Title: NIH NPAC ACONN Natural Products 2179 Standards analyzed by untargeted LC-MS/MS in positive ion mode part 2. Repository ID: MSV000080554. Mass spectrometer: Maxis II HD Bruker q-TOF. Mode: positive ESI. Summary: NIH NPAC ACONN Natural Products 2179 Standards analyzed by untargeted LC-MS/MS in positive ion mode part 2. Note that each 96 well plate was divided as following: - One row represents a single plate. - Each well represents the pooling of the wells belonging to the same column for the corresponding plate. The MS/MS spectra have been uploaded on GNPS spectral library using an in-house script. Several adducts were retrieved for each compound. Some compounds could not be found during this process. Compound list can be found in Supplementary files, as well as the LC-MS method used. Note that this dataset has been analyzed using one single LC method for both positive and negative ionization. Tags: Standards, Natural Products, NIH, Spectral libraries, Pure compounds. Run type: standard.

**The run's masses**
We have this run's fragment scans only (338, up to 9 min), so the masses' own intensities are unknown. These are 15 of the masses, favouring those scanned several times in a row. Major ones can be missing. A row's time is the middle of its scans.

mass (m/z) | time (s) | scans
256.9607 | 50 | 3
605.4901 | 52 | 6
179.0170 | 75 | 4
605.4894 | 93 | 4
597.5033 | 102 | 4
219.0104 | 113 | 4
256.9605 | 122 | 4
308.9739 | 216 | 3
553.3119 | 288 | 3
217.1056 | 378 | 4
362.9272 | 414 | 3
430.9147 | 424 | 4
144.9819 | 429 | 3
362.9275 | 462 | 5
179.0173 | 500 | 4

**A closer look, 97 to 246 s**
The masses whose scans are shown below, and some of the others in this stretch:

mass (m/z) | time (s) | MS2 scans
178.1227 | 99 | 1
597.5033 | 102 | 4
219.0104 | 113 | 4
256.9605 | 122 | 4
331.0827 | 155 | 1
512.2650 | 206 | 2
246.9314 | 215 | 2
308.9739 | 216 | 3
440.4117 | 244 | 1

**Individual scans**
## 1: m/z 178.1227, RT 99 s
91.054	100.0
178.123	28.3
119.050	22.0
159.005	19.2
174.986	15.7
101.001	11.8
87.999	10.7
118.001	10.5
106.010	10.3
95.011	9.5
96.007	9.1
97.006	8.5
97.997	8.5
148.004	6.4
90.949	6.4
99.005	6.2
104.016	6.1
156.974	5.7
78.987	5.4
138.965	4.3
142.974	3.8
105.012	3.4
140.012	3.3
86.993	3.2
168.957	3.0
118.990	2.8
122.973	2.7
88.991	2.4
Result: The ion is C11H16NO+. Confidence 0.96.

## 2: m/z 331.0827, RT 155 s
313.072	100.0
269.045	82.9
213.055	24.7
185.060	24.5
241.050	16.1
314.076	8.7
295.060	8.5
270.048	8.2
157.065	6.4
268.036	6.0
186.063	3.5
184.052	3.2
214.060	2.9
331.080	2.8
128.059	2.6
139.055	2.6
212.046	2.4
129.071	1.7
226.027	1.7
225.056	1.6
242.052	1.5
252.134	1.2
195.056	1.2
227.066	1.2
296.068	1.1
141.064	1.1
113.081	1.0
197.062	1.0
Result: The ion is C17H15O7+. Confidence 0.95.

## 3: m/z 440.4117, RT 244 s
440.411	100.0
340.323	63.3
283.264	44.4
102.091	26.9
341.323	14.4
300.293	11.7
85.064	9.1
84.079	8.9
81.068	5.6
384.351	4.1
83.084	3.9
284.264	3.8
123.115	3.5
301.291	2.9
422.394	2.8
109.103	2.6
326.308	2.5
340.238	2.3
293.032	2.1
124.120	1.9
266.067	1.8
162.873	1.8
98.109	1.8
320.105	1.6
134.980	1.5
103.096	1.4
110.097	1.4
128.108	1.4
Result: C27H54NO3+; most likely C27H53NO3 as [M+H]+. No structure assigned. Confidence 0.93.
Chance of each structure for C27H53NO3 [M+H]+:
CCCCCCCCCCCCCCCC(=O)OCCN1C(C)(C)CC(O)CC1(C)C (in silico), p=20%
something else, p=80%

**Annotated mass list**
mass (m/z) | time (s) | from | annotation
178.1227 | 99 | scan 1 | C11H16NO+
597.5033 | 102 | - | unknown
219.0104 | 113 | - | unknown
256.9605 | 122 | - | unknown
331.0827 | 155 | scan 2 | C17H15O7+
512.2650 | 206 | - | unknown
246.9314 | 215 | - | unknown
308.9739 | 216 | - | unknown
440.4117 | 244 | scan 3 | probably C27H53NO3 [M+H]+